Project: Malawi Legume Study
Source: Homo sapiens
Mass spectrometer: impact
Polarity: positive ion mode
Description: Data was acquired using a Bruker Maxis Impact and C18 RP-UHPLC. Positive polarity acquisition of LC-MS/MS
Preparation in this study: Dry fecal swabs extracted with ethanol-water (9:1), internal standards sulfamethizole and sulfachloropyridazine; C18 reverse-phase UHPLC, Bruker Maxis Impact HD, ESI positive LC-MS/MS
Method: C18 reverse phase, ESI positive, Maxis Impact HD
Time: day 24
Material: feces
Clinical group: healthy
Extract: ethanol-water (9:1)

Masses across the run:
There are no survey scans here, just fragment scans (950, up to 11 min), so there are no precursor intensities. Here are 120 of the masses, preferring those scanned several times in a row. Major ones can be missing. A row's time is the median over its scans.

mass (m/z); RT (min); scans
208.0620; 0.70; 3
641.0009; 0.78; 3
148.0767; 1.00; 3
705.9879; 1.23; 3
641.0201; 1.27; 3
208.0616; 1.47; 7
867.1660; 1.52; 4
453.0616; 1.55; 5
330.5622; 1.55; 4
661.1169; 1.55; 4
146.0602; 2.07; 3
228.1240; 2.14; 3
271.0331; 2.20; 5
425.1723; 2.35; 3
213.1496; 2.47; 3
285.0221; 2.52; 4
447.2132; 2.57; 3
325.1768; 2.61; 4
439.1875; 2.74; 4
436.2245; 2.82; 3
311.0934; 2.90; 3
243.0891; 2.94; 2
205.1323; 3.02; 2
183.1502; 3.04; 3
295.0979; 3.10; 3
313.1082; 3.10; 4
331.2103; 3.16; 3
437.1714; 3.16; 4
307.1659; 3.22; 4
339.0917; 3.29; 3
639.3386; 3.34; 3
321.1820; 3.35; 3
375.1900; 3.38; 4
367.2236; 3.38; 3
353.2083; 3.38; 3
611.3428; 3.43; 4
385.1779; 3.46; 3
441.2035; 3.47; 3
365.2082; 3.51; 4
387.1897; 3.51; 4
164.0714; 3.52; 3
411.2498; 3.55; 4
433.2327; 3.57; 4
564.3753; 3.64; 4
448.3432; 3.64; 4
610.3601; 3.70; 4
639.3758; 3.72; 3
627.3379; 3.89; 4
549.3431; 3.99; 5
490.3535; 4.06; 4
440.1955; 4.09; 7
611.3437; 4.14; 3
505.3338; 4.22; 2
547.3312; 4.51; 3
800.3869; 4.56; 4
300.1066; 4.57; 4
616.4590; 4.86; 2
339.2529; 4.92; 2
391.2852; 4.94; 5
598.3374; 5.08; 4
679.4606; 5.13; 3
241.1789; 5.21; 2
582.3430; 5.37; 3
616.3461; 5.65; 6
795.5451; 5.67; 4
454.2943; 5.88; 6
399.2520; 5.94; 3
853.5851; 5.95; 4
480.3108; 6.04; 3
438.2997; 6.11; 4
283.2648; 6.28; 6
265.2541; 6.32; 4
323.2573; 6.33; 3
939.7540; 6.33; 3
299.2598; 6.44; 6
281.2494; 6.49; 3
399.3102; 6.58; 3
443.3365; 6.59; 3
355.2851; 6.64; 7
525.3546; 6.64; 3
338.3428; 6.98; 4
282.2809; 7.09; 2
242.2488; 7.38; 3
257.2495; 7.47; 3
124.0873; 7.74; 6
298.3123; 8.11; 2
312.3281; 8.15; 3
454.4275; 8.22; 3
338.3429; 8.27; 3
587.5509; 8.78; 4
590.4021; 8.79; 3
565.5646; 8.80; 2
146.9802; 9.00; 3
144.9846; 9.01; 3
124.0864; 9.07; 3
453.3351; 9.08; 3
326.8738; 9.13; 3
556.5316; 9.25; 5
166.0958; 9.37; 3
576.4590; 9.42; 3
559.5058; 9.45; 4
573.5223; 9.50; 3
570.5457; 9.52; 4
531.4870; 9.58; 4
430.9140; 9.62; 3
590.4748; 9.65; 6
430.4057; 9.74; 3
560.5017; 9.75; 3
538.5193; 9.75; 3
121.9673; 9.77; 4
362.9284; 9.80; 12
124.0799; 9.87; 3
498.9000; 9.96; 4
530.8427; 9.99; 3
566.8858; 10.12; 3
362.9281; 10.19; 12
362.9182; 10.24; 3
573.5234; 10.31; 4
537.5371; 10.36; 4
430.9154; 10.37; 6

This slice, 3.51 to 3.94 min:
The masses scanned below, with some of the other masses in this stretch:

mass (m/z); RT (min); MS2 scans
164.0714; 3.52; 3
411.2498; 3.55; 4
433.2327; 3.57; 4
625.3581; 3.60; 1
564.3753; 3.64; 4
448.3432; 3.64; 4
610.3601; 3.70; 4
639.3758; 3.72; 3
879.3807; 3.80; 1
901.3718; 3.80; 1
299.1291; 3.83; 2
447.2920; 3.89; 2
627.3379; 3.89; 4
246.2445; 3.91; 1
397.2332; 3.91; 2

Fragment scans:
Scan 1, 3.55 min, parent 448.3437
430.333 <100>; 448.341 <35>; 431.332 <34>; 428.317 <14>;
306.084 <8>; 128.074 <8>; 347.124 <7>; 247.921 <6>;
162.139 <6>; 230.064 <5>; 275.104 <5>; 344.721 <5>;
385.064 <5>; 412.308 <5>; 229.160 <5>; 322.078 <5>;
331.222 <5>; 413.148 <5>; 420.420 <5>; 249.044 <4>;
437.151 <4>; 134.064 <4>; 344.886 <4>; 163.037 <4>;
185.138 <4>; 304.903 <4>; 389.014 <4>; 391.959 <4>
Ion formula C27H46NO4+; adduct and structure open. Estimated probability 0.95. Likely class: Steroids and steroid derivatives.
Peak formulas, by exact mass: m/z 448.341 C27H46NO4+ precursor; m/z 430.333 C27H44NO3+; m/z 229.160 C16H21O+

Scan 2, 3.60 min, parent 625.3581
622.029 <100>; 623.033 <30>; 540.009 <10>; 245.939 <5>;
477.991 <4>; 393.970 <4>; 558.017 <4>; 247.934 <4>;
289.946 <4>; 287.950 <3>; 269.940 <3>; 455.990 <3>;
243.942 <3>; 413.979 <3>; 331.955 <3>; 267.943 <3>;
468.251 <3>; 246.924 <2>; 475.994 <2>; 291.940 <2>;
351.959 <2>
Tentative composition C34H49N4O7+. A better scan would help confirm this. Much of the strong signal is not assigned to this ion.

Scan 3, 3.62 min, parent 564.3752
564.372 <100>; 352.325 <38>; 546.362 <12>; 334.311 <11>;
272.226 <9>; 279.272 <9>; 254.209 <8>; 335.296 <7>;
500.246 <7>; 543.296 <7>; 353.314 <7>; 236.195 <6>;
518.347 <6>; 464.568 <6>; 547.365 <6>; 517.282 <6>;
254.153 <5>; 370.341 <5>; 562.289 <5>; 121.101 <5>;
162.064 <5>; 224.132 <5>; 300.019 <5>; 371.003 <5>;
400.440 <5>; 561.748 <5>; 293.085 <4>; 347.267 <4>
Tentative composition C28H54NO10+.

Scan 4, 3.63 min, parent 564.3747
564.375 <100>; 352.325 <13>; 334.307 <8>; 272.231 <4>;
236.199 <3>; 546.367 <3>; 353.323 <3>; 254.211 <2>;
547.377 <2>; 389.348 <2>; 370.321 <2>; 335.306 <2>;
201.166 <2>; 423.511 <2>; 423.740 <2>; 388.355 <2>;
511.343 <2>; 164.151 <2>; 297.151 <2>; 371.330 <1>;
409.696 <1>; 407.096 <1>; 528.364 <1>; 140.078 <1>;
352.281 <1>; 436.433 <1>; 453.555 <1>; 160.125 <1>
Tentative composition C28H54NO10+. A better scan would help confirm this.

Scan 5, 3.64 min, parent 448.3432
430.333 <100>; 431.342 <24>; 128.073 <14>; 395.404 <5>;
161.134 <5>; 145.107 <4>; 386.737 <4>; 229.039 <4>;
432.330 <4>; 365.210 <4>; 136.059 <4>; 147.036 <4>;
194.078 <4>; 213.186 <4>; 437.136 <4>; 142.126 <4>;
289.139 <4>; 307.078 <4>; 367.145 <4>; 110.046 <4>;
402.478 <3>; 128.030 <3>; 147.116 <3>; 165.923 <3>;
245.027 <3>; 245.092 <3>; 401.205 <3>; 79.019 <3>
Tentative composition C27H46NO4+. Estimated probability 0.90. Likely class: Steroids and steroid derivatives.
Peak formulas, by exact mass: m/z 430.333 C27H44NO3+

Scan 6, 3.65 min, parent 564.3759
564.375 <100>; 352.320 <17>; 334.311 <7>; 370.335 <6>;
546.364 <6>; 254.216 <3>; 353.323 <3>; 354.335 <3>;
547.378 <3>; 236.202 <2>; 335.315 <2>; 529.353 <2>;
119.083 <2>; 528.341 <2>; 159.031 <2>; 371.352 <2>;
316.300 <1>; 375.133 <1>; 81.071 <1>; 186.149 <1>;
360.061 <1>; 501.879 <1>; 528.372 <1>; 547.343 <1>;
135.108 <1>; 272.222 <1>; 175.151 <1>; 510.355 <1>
Likely formula C28H53NO10 ([M+H]+, ion C28H54NO10+). Estimated probability 0.91. Likely class: Carboxylic acids and derivatives.
Peak formulas, by exact mass: m/z 564.375 C28H54NO10+ precursor; m/z 546.364 C28H52NO9+; m/z 371.352 C23H47O3+; m/z 354.335 C22H44NO2+; m/z 352.320 C22H42NO2+; m/z 334.311 C22H40NO+; m/z 272.222 C15H30NO3+; m/z 236.202 C15H26NO+; m/z 186.149 C10H20NO2+; m/z 81.071 C6H9+
Chance of each structure for C28H53NO10 [M+H]+: CCCCC(C)C(OC(=O)CC(CC(=O)O)C(=O)O)C(O)CC(C)CC(O)CCCCC(O)CC(O)C(C)N: 27%; CCCCC(C)C(O)C(CC(C)CC(O)CCCCC(O)CC(O)C(C)N)OC(=O)CC(CC(=O)O)C(=O)O: 23%; CCCCC(C)C(O)C(CC(C)CC(O)CCCCCC(O)C(O)C(C)N)OC(=O)CC(CC(=O)O)C(=O)O: 11%; CCCCC(C)C(OC(=O)CC(CC(=O)O)C(=O)O)C(O)CC(C)CC(O)CCCCCC(O)C(O)C(C)N (in silico): 3%; none of these: 36%

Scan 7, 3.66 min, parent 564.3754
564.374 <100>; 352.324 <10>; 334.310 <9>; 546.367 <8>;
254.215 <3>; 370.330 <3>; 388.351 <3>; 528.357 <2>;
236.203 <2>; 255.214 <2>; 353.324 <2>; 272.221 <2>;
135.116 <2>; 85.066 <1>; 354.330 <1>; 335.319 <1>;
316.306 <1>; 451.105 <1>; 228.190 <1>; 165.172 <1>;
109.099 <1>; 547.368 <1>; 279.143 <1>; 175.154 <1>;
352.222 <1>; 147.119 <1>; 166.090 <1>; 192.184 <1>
Tentative composition C28H54NO10+. A better scan would help confirm this.

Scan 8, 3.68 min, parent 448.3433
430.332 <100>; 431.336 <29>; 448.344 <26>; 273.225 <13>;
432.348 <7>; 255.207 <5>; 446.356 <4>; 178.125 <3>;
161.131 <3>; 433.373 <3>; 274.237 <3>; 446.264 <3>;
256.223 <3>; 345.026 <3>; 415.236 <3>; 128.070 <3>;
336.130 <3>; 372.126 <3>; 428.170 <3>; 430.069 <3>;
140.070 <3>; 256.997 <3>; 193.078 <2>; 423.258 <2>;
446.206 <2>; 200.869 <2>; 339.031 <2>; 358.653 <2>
Ion formula C27H46NO4+; adduct and structure open. Estimated probability 0.98. Likely class: Steroids and steroid derivatives. A better scan would help confirm this.
Peak formulas, by exact mass: m/z 448.344 C27H46NO4+ precursor; m/z 430.332 C27H44NO3+

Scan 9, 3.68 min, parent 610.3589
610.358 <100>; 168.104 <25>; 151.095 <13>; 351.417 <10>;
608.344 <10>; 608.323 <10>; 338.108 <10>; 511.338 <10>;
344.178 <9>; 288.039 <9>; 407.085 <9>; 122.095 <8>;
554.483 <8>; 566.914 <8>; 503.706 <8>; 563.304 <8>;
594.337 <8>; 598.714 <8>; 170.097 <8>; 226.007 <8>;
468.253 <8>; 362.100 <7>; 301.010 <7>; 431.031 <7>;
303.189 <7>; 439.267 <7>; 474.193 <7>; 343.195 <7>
Tentative composition C33H48N5O6+. This ion alone may not settle the call.

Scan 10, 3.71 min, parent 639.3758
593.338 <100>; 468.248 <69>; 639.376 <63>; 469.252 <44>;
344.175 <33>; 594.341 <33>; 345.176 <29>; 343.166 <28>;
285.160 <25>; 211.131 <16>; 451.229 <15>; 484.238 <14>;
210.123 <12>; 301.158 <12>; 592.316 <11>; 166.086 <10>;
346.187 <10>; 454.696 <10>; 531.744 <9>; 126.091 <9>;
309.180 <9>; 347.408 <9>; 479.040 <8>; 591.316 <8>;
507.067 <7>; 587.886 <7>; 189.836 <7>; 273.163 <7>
Likely formula C35H50N4O7 ([M+H]+, ion C35H51N4O7+). Estimated probability 0.87. Likely class: Tetrapyrroles and derivatives. A better scan would help confirm this.
Peak formulas, by exact mass: m/z 639.376 C35H51N4O7+ precursor; m/z 593.338 C33H45N4O6+; m/z 591.316 C33H43N4O6+; m/z 468.248 C26H34N3O5+; m/z 346.187 C16H28NO7+; m/z 345.176 C14H25N4O6+; m/z 344.175 C22H22N3O+; m/z 343.166 C19H23N2O4+; m/z 309.180 C16H25N2O4+; m/z 301.158 C22H21O+; m/z 285.160 C17H21N2O2+; m/z 273.163 C21H21+; m/z 210.123 C10H16N3O2+; m/z 166.086 C9H12NO2+; m/z 126.091 C7H12NO+

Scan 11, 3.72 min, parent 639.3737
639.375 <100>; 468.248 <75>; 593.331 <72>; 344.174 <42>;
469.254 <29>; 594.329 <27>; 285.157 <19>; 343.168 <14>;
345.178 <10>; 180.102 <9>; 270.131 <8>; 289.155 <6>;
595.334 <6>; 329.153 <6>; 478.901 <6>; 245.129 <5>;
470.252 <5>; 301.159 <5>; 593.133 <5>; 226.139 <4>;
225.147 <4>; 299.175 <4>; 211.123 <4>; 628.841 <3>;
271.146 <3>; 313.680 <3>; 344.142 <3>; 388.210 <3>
Likely formula C35H50N4O7 ([M+H]+, ion C35H51N4O7+). Estimated probability 0.89. Likely class: Tetrapyrroles and derivatives.
Peak formulas, by exact mass: m/z 639.375 C35H51N4O7+ precursor; m/z 593.331 C33H45N4O6+; m/z 468.248 C26H34N3O5+; m/z 344.174 C22H22N3O+; m/z 329.153 C23H21O2+; m/z 301.159 C22H21O+; m/z 299.175 C18H23N2O2+; m/z 289.155 C16H21N2O3+; m/z 285.157 C12H21N4O4+; m/z 271.146 C16H19N2O2+; m/z 270.131 C8H20N3O7+; m/z 245.129 C14H17N2O2+; m/z 226.139 C7H20N3O5+; m/z 211.123 C14H15N2+; m/z 180.102 C10H14NO2+

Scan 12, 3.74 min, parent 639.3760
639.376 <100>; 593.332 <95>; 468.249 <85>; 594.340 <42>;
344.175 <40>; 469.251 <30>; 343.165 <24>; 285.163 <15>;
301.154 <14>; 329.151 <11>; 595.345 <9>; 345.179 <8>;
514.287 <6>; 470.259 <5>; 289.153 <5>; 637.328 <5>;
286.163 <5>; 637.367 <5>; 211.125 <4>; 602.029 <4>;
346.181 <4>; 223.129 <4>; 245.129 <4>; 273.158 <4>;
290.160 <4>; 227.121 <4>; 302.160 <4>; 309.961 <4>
Likely formula C35H50N4O7 ([M+H]+, ion C35H51N4O7+). Estimated probability 0.90. Likely class: Tetrapyrroles and derivatives.
Peak formulas, by exact mass: m/z 639.376 C35H51N4O7+ precursor; m/z 593.332 C33H45N4O6+; m/z 514.287 C28H40N3O6+; m/z 468.249 C26H34N3O5+; m/z 344.175 C22H22N3O+; m/z 343.165 C19H23N2O4+; m/z 329.151 C18H21N2O4+; m/z 301.154 C17H21N2O3+; m/z 285.163 C22H21+; m/z 211.125 C14H15N2+

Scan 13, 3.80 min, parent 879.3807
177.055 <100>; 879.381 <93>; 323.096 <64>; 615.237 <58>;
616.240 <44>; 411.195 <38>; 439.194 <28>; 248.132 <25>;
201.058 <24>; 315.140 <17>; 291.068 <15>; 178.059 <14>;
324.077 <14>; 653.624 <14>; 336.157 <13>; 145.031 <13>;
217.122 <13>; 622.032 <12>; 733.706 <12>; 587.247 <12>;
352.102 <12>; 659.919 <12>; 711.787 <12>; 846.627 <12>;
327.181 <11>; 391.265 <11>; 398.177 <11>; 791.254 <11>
Tentative composition C48H55N4O12+. A better scan would help confirm this. Estimated probability 0.72.
Peak formulas, by exact mass: m/z 879.381 C48H55N4O12+ precursor; m/z 391.265 C27H35O2+; m/z 352.102 C16H18NO8+; m/z 217.122 C14H17O2+; m/z 177.055 C10H9O3+

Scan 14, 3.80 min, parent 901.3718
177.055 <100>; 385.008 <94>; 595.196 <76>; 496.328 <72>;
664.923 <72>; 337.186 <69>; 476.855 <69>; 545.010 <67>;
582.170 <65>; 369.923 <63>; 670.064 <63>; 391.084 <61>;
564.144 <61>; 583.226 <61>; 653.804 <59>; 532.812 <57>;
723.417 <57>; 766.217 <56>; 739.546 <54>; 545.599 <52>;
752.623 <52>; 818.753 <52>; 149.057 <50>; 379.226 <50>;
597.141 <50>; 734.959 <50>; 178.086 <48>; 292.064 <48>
Tentative composition C48H54N4NaO12+. This ion alone may not settle the call. Estimated probability 0.69.
Peak formulas, by exact mass: m/z 178.086 C10H12NO2+; m/z 177.055 C10H9O3+

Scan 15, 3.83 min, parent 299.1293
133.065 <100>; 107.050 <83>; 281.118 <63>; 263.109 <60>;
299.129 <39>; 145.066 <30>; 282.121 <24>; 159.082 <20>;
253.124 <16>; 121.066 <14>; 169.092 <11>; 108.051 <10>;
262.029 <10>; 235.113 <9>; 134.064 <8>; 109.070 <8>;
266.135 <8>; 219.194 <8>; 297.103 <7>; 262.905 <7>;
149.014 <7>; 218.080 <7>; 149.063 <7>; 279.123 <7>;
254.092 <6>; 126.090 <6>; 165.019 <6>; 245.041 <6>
Tentatively Enterolactone, O=C1OCC(Cc2cccc(O)c2)C1Cc1cccc(O)c1 (C18H18O4, [M+H]+). A better scan would help confirm this. Estimated probability 0.54.
Peak formulas, by exact mass: m/z 299.129 C18H19O4+ precursor; m/z 281.118 C18H17O3+; m/z 253.124 C17H17O2+; m/z 235.113 C17H15O+; m/z 165.019 C8H5O4+; m/z 133.065 C9H9O+; m/z 121.066 C8H9O+; m/z 107.050 C7H7O+
Chance of each structure for C18H18O4 [M+H]+: Enterolactone, O=C1OCC(Cc2cccc(O)c2)C1Cc1cccc(O)c1: 54%; 3,4-bis[(4-hydroxyphenyl)methyl]oxolan-2-one, O=C1OCC(Cc2ccc(O)cc2)C1Cc1ccc(O)cc1: 6%; none of these: 40%

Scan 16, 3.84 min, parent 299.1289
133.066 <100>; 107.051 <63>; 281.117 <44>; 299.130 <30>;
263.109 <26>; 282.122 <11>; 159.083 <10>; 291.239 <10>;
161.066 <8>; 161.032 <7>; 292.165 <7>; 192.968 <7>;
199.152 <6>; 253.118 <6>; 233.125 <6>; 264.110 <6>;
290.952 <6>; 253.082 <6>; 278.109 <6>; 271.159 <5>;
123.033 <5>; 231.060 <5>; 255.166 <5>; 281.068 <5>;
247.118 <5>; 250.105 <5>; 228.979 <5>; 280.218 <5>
Tentatively Enterolactone, O=C1OCC(Cc2cccc(O)c2)C1Cc1cccc(O)c1 or a related isomer (C18H18O4, [M+H]+). Estimated probability 0.68. Likely class: Furanoid lignans.
Peak formulas, by exact mass: m/z 299.130 C18H19O4+ precursor; m/z 281.117 C18H17O3+; m/z 263.109 C18H15O2+; m/z 133.066 C9H9O+
Chance of each structure for C18H18O4 [M+H]+: Enterolactone, O=C1OCC(Cc2cccc(O)c2)C1Cc1cccc(O)c1: 36%; 3,4-bis[(4-hydroxyphenyl)methyl]oxolan-2-one, O=C1OCC(Cc2ccc(O)cc2)C1Cc1ccc(O)cc1: 9%; O=C1OCC(Cc2ccccc2O)C1Cc1cccc(O)c1 (in silico): 3%; O=C1OCC(Cc2ccc(O)cc2)C1Cc1cccc(O)c1 (in silico): 3%; none of these: 49%

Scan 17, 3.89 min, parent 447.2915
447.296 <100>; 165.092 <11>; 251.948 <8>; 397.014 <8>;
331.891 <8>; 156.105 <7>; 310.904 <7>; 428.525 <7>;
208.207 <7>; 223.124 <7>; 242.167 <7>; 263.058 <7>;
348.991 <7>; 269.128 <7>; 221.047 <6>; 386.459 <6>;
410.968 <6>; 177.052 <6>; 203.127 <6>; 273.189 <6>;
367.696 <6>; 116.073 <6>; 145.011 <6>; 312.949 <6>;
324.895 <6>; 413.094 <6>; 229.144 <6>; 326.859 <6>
Tentative composition C21H44NaO8+. This ion alone may not settle the call.

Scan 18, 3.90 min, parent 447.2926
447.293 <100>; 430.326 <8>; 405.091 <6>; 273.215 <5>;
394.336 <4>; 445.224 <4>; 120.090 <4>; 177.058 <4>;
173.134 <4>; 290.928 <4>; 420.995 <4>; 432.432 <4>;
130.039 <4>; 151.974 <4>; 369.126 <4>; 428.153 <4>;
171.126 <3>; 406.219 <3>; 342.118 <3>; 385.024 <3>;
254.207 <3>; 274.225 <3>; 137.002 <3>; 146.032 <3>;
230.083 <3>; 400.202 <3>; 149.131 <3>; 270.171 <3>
Tentative composition C21H44NaO8+. This ion alone may not settle the call.

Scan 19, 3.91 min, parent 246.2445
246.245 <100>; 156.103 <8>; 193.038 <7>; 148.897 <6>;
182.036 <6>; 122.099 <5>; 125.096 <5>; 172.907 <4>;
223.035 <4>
Tentative composition C14H32NO2+. A better scan would help confirm this.

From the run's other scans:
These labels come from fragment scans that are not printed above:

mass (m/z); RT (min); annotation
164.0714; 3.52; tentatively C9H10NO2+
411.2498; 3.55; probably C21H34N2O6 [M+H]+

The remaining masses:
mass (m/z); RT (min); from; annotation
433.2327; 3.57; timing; probably [M+Na]+ of the molecule that gives 411.2498 (C21H34N2O6)
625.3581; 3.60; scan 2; tentatively C34H49N4O7+ (the spectrum may be mixed)
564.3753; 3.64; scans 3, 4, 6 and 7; probably C28H53NO10 [M+H]+
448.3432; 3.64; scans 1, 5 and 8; C27H46NO4+
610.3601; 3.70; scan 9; tentatively C33H48N5O6+
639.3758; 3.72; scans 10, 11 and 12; probably C35H50N4O7 [M+H]+
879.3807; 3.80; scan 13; tentatively C48H55N4O12+
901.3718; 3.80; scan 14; tentatively C48H54N4NaO12+
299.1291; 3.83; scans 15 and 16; tentatively Enterolactone, C18H18O4 [M+H]+
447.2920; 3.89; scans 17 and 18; tentatively C21H44NaO8+
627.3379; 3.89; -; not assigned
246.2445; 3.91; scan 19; tentatively C14H32NO2+
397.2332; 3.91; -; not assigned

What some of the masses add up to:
- At 3.55 min, 2 masses probably come from one molecule, C21H34N2O6: 411.2498 [M+H]+ and 433.2327 [M+Na]+.